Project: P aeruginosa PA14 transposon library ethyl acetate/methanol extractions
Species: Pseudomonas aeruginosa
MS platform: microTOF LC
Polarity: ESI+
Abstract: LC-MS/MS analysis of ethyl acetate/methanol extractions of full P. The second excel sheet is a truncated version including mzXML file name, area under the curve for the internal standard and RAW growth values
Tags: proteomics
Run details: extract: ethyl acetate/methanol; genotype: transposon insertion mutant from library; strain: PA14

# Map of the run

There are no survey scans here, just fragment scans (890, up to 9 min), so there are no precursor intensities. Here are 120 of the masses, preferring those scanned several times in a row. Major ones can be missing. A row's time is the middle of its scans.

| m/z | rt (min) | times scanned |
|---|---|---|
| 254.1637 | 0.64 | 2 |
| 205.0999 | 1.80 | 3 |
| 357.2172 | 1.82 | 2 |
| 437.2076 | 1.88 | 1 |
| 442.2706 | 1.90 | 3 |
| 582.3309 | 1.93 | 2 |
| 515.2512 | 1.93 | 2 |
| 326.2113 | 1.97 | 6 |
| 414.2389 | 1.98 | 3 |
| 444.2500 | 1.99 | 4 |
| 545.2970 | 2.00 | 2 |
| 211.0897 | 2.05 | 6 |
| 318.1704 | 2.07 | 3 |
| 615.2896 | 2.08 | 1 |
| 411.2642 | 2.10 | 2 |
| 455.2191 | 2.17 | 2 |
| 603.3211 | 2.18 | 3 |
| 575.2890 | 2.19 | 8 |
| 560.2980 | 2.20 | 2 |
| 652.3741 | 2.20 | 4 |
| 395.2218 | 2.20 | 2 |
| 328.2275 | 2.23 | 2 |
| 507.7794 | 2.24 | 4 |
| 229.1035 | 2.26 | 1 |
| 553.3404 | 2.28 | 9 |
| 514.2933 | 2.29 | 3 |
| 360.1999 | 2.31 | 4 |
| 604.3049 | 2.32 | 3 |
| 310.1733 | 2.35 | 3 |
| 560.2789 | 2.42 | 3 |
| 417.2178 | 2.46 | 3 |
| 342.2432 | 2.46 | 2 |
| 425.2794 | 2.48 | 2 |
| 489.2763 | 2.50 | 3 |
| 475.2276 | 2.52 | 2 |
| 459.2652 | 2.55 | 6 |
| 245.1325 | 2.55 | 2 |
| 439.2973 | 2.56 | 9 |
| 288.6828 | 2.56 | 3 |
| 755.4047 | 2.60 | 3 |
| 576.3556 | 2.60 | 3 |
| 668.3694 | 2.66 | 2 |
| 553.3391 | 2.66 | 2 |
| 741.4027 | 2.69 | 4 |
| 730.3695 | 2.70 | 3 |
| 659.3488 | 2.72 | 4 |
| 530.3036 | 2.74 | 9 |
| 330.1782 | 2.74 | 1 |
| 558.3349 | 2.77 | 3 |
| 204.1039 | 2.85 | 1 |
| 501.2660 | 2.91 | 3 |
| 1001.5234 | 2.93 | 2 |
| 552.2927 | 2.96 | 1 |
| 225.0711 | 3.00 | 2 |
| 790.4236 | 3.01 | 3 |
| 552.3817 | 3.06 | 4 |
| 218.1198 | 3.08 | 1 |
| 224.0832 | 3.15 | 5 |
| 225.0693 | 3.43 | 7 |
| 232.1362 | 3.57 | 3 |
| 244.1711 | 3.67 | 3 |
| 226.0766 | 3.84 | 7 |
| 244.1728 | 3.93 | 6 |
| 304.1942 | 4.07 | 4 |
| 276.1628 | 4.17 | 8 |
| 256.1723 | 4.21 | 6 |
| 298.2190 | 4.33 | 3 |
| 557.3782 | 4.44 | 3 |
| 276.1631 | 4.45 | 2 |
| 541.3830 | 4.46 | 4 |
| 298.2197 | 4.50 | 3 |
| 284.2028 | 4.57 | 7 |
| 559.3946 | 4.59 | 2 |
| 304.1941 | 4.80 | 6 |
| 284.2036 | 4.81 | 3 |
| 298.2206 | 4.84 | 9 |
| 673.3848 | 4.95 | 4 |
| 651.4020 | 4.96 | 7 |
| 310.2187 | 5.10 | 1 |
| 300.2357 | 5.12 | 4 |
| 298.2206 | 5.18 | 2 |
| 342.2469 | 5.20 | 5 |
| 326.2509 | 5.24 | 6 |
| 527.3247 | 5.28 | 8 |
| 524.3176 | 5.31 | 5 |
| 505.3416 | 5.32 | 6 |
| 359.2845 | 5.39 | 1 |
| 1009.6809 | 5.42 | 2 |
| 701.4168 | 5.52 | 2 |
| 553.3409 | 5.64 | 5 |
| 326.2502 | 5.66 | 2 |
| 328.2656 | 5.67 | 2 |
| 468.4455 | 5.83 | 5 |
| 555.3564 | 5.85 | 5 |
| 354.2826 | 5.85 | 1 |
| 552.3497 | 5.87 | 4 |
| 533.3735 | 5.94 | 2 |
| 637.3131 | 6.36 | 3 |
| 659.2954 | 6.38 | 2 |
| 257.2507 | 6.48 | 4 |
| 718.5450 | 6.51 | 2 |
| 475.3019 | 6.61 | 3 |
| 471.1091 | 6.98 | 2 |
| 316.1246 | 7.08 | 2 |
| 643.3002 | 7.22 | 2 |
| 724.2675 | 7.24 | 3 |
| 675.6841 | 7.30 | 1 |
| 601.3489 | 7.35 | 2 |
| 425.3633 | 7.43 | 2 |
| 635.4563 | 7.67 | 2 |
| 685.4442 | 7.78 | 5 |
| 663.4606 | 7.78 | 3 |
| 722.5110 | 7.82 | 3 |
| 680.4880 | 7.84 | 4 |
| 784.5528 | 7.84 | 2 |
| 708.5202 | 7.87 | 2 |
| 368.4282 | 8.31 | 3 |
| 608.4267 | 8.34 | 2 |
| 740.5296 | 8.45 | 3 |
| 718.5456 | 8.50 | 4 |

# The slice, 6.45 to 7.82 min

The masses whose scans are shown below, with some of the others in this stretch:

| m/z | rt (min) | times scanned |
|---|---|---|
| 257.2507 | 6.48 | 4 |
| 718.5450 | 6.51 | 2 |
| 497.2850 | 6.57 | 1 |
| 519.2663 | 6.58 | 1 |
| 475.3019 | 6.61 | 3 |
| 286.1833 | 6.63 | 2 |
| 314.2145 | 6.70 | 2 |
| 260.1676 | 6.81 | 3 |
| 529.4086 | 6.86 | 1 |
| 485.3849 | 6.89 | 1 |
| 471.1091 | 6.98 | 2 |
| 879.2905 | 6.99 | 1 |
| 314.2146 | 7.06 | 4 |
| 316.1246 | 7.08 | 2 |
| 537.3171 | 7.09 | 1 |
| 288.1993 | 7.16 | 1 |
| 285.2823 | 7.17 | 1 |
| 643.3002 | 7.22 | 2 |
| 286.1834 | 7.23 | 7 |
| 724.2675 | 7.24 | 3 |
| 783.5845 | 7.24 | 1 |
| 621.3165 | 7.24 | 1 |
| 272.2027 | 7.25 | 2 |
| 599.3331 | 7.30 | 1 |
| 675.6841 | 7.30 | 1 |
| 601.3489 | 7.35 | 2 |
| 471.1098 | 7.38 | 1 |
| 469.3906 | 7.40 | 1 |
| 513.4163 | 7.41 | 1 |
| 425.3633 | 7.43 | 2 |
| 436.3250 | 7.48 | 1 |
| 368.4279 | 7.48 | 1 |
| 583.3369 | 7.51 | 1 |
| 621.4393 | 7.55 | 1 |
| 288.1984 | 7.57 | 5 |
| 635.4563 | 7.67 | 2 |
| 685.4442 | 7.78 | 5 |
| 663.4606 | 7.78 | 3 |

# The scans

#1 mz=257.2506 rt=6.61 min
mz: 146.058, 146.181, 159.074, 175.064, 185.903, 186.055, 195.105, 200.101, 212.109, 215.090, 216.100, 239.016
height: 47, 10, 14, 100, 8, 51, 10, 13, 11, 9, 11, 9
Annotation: Ion formula probably C16H33O2+. This scan alone may not settle the call. Some main peaks are unassigned, so the spectrum may be mixed.

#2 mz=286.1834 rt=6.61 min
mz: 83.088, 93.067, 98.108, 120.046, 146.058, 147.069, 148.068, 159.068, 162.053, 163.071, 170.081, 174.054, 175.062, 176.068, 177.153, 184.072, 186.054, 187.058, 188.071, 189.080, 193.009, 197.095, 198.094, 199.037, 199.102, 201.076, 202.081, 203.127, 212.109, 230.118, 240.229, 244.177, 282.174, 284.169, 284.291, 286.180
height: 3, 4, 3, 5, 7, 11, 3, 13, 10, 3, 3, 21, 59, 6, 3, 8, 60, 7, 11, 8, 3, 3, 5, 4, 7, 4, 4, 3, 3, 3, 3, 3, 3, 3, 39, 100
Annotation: Ion formula probably C18H24NO2+. This scan alone may not settle the call.
Annotated peaks: 286.180 C18H24NO2+ precursor; 230.118 C14H16NO2+ (C4H8 lost); 212.109 C14H14NO+ (C4H10O lost); 197.095 C14H13O+ (C4H11NO lost); 188.071 C11H10NO2+ (C7H14 lost); 186.054 C11H8NO2+; 174.054 C10H8NO2+; 162.053 C9H8NO2+; 120.046 C7H6NO+

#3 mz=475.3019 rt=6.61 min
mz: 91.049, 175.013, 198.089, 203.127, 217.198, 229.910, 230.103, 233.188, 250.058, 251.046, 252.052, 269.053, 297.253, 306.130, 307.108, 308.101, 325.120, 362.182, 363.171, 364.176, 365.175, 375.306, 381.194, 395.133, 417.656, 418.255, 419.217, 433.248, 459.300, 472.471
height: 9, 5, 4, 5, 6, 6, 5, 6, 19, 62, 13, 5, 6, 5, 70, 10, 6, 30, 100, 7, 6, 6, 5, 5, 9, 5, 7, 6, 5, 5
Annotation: Tentatively bis(2,4-ditert-butylphenyl) hydrogen phosphate, CC(C)(C)c1ccc(OP(=O)(O)Oc2ccc(C(C)(C)C)cc2C(C)(C)C)c(C(C)(C)C)c1 (C28H43O4P, [M+H]+).
Annotated peaks: 433.248 C25H38O4P+ (C3H6 lost); 375.306 C28H39+; 363.171 C20H28O4P+; 307.108 C16H20O4P+; 251.046 C12H12O4P+; 233.188 C16H25O+
Candidates for C28H43O4P [M+H]+, with the chance of each: bis(2,4-ditert-butylphenyl) hydrogen phosphate, CC(C)(C)c1ccc(OP(=O)(O)Oc2ccc(C(C)(C)C)cc2C(C)(C)C)c(C(C)(C)C)c1, p=0.66; other, p=0.34

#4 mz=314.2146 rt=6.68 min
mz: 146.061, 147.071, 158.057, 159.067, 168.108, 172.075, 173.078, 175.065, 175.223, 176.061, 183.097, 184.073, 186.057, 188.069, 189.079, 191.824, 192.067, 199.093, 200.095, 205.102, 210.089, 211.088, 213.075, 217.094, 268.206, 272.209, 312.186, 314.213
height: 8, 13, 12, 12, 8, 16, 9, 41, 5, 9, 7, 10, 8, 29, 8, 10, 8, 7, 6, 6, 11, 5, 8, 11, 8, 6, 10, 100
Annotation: Ion formula probably C20H28NO2+.

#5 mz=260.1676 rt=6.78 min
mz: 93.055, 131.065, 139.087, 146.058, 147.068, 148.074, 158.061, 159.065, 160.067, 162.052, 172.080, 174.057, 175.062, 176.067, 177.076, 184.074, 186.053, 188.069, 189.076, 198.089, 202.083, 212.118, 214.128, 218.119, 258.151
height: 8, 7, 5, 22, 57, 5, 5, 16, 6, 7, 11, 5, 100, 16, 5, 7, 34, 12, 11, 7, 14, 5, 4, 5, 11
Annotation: Likely formula C16H21NO2 ([M+H]+, ion C16H22NO2+).
Annotated peaks: 218.119 C13H16NO2+ (C3H6 lost); 198.089 C13H12NO+; 188.069 C11H10NO2+ (C5H12 lost); 174.057 C10H8NO2+ (C6H14 lost); 158.061 C10H8NO+; 148.074 C9H10NO+
Candidates for C16H21NO2 [M+H]+, with the chance of each: 2-heptyl-3-hydroxy-4(1H)-Quinolone, CCCCCCCc1nc2ccccc2c(O)c1O, p=0.37; other, p=0.63

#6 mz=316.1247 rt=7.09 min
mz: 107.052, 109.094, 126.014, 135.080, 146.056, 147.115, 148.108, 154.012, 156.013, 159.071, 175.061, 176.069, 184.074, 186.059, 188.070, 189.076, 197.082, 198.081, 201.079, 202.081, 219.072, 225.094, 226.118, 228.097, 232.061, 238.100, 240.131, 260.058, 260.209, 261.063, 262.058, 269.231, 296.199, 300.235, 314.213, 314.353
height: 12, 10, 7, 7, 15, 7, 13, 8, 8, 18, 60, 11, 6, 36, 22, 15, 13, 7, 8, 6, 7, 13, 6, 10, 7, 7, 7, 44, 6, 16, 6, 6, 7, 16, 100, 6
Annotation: Ion formula probably C17H19ClN3O+. This scan alone may not settle the call. Some main peaks are unassigned, so the spectrum may be mixed.

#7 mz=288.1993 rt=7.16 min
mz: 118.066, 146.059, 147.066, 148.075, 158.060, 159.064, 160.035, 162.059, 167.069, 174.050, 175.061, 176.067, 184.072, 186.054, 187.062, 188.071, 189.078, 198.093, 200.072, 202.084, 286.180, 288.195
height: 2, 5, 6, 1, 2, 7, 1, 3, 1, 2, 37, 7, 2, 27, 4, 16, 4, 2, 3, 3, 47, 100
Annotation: The ion is C18H26NO2+.

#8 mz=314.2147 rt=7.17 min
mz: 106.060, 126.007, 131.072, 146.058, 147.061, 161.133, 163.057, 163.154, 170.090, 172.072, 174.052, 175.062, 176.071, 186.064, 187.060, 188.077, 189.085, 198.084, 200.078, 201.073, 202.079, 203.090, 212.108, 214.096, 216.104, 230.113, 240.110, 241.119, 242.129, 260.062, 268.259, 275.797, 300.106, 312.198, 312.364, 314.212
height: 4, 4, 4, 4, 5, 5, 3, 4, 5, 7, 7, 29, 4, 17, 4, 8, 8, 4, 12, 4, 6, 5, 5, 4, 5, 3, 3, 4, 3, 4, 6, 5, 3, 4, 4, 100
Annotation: Ion formula probably C20H28NO2+. This scan alone may not settle the call.

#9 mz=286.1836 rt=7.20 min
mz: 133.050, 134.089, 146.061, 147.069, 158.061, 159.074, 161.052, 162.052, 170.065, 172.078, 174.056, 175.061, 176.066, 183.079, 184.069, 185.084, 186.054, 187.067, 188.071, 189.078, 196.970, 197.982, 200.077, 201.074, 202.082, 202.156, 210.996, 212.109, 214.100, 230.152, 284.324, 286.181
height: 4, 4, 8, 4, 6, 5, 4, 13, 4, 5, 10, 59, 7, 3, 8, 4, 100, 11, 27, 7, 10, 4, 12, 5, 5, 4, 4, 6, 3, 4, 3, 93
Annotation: Ion formula probably C18H24NO2+. This scan alone may not settle the call.
Annotated peaks: 286.181 C18H24NO2+ precursor; 212.109 C14H14NO+ (C4H10O lost); 188.071 C11H10NO2+ (C7H14 lost); 186.054 C11H8NO2+; 174.056 C10H8NO2+; 158.061 C10H8NO+; 146.061 C9H8NO+

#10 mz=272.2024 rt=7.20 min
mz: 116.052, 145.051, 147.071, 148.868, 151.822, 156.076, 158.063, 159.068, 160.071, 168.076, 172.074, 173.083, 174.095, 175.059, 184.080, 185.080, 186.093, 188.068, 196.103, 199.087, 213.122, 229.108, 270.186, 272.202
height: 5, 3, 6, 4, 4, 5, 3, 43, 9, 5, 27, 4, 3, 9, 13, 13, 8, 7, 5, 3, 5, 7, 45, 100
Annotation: Ion formula probably C18H26NO+. This scan alone may not settle the call.

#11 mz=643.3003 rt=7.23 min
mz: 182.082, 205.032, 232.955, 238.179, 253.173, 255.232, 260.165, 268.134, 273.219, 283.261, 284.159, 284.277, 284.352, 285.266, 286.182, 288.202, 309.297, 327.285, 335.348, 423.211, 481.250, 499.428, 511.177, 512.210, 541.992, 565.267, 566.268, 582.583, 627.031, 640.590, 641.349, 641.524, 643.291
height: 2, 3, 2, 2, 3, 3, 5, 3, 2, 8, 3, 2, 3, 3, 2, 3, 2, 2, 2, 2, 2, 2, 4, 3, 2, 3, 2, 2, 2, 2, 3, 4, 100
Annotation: Ion formula probably C33H50NaO7P2+. This ion alone may not settle the call.
Annotated peaks: 643.291 C33H50NaO7P2+ precursor; 511.177 C26H34NaO5P2+; 283.261 C18H35O2+; 255.232 C16H31O2+

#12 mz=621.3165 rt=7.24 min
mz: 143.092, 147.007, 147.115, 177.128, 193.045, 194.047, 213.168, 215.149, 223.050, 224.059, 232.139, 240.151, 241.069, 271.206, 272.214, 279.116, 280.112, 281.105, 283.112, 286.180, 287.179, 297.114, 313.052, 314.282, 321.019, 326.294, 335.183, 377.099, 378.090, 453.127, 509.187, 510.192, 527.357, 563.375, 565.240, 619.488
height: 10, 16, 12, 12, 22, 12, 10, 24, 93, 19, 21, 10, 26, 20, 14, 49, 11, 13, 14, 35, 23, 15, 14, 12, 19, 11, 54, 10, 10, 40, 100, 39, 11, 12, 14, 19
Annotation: Likely formula C33H50O7P2 ([M+H]+, ion C33H51O7P2+). This scan alone may not settle the call.
Annotated peaks: 509.187 C25H35O7P2+; 453.127 C21H27O7P2+; 271.206 C19H27O+; 177.128 C12H17O+; 147.115 C11H15+
Candidates for C33H50O7P2 [M+H]+, with the chance of each: CC(C)(C)c1ccc(OP2OCC3(CO2)COP(=O)(Oc2ccc(C(C)(C)C)cc2C(C)(C)C)OC3)c(C(C)(C)C)c1, p=0.10; other, p=0.90

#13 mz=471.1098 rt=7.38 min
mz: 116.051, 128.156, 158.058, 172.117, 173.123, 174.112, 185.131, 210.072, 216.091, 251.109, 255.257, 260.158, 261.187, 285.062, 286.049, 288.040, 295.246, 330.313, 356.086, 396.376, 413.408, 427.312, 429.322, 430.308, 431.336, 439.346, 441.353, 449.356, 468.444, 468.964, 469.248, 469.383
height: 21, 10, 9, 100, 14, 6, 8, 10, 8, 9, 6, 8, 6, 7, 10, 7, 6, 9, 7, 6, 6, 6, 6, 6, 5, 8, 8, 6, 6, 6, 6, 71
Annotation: Ion formula probably C26H16N4NaO4+. This ion alone may not settle the call.

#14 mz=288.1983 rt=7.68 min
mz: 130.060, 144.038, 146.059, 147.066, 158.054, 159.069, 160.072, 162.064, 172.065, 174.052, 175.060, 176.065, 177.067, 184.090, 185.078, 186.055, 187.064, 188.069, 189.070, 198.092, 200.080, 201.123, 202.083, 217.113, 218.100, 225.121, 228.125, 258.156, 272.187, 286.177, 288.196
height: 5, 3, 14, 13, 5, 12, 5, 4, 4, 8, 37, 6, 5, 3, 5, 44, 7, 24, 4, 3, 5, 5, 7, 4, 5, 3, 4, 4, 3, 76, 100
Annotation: Likely calcium adduct ion: CaC17H30N+.

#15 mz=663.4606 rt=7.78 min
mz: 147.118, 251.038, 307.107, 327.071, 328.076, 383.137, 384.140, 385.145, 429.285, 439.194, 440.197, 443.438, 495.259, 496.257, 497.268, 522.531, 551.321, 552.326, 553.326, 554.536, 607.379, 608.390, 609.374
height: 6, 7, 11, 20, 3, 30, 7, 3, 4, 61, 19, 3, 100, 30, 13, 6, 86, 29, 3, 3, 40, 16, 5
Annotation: [M+H]+ of C42H63O4P, probably Tris(2,4-di-tert-butylphenyl)phosphate, CC(C)(C)c1ccc(OP(=O)(Oc2ccc(C(C)(C)C)cc2C(C)(C)C)Oc2ccc(C(C)(C)C)cc2C(C)(C)C)c(C(C)(C)C)c1. Some main peaks are unassigned, so the spectrum may be mixed.

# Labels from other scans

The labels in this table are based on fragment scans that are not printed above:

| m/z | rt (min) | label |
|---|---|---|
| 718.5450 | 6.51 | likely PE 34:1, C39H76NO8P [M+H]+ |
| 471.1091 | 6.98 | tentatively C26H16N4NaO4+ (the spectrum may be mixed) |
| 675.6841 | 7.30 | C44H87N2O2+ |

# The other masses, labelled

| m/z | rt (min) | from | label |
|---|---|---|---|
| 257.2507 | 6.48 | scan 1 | tentatively C16H33O2+ (the spectrum may be mixed) |
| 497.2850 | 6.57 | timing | probably [M+Na]+ of the molecule that gives 475.3019 (C28H43O4P), usually a lab contaminant |
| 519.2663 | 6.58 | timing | probably [M+2Na-H]+ of the molecule that gives 475.3019 (C28H43O4P), usually a lab contaminant |
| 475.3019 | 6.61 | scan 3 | tentatively bis(2,4-ditert-butylphenyl) hydrogen phosphate, C28H43O4P [M+H]+, usually a lab contaminant |
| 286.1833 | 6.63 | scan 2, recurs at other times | tentatively C18H24NO2+ (perhaps background, or a peak's tail) |
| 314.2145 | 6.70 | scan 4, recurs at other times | tentatively C20H28NO2+ (perhaps background, or a peak's tail) |
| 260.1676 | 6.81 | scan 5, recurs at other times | probably C16H21NO2 [M+H]+ (perhaps background, or a peak's tail) |
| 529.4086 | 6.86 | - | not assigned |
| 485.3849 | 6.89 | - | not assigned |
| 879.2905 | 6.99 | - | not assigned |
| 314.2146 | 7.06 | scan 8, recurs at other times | tentatively C20H28NO2+ (perhaps background, or a peak's tail) |
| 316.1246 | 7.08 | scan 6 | tentatively C17H19ClN3O+ (the spectrum may be mixed) |
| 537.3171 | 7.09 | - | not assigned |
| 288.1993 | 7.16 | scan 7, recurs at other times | probably C18H26NO2+ (perhaps background, or a peak's tail) |
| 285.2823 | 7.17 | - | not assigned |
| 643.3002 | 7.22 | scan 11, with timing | probably [M+Na]+ of the molecule that gives 621.3165 (C33H50O7P2) |
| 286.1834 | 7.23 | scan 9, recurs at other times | tentatively C18H24NO2+ (perhaps background, or a peak's tail) |
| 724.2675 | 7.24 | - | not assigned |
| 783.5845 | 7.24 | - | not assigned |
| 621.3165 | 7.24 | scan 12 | probably C33H50O7P2 [M+H]+ |
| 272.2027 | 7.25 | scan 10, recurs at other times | tentatively C18H26NO+ (perhaps background, or a peak's tail) |
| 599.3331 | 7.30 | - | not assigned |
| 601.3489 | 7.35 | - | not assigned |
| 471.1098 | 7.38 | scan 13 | tentatively C26H16N4NaO4+ |
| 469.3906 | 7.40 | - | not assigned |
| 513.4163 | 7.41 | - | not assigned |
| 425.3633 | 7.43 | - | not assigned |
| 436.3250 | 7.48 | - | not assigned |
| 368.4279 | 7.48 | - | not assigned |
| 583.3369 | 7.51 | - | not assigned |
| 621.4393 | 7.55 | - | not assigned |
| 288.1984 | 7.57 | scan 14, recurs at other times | probably a calcium adduct ion (perhaps background, or a peak's tail) |
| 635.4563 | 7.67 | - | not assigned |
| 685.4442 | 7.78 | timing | probably [M+Na]+ of the molecule that gives 663.4606 (likely Tris(2,4-di-tert-butylphenyl)phosphate), usually a lab contaminant |
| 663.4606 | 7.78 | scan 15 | likely Tris(2,4-di-tert-butylphenyl)phosphate, C42H63O4P [M+H]+ (the spectrum may be mixed), usually a lab contaminant |

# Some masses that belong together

- At 6.61 min, 3 masses probably come from one molecule, tentatively bis(2,4-ditert-butylphenyl) hydrogen phosphate (C28H43O4P), usually a lab contaminant: 475.3019 [M+H]+, 497.2850 [M+Na]+ and 519.2663 [M+2Na-H]+.
- At 7.24 min, 2 masses probably come from one molecule, C33H50O7P2: 621.3165 [M+H]+ and 643.3002 [M+Na]+.
- At 7.78 min, 2 masses probably come from one molecule, likely Tris(2,4-di-tert-butylphenyl)phosphate (C42H63O4P), usually a lab contaminant: 663.4606 [M+H]+ and 685.4442 [M+Na]+.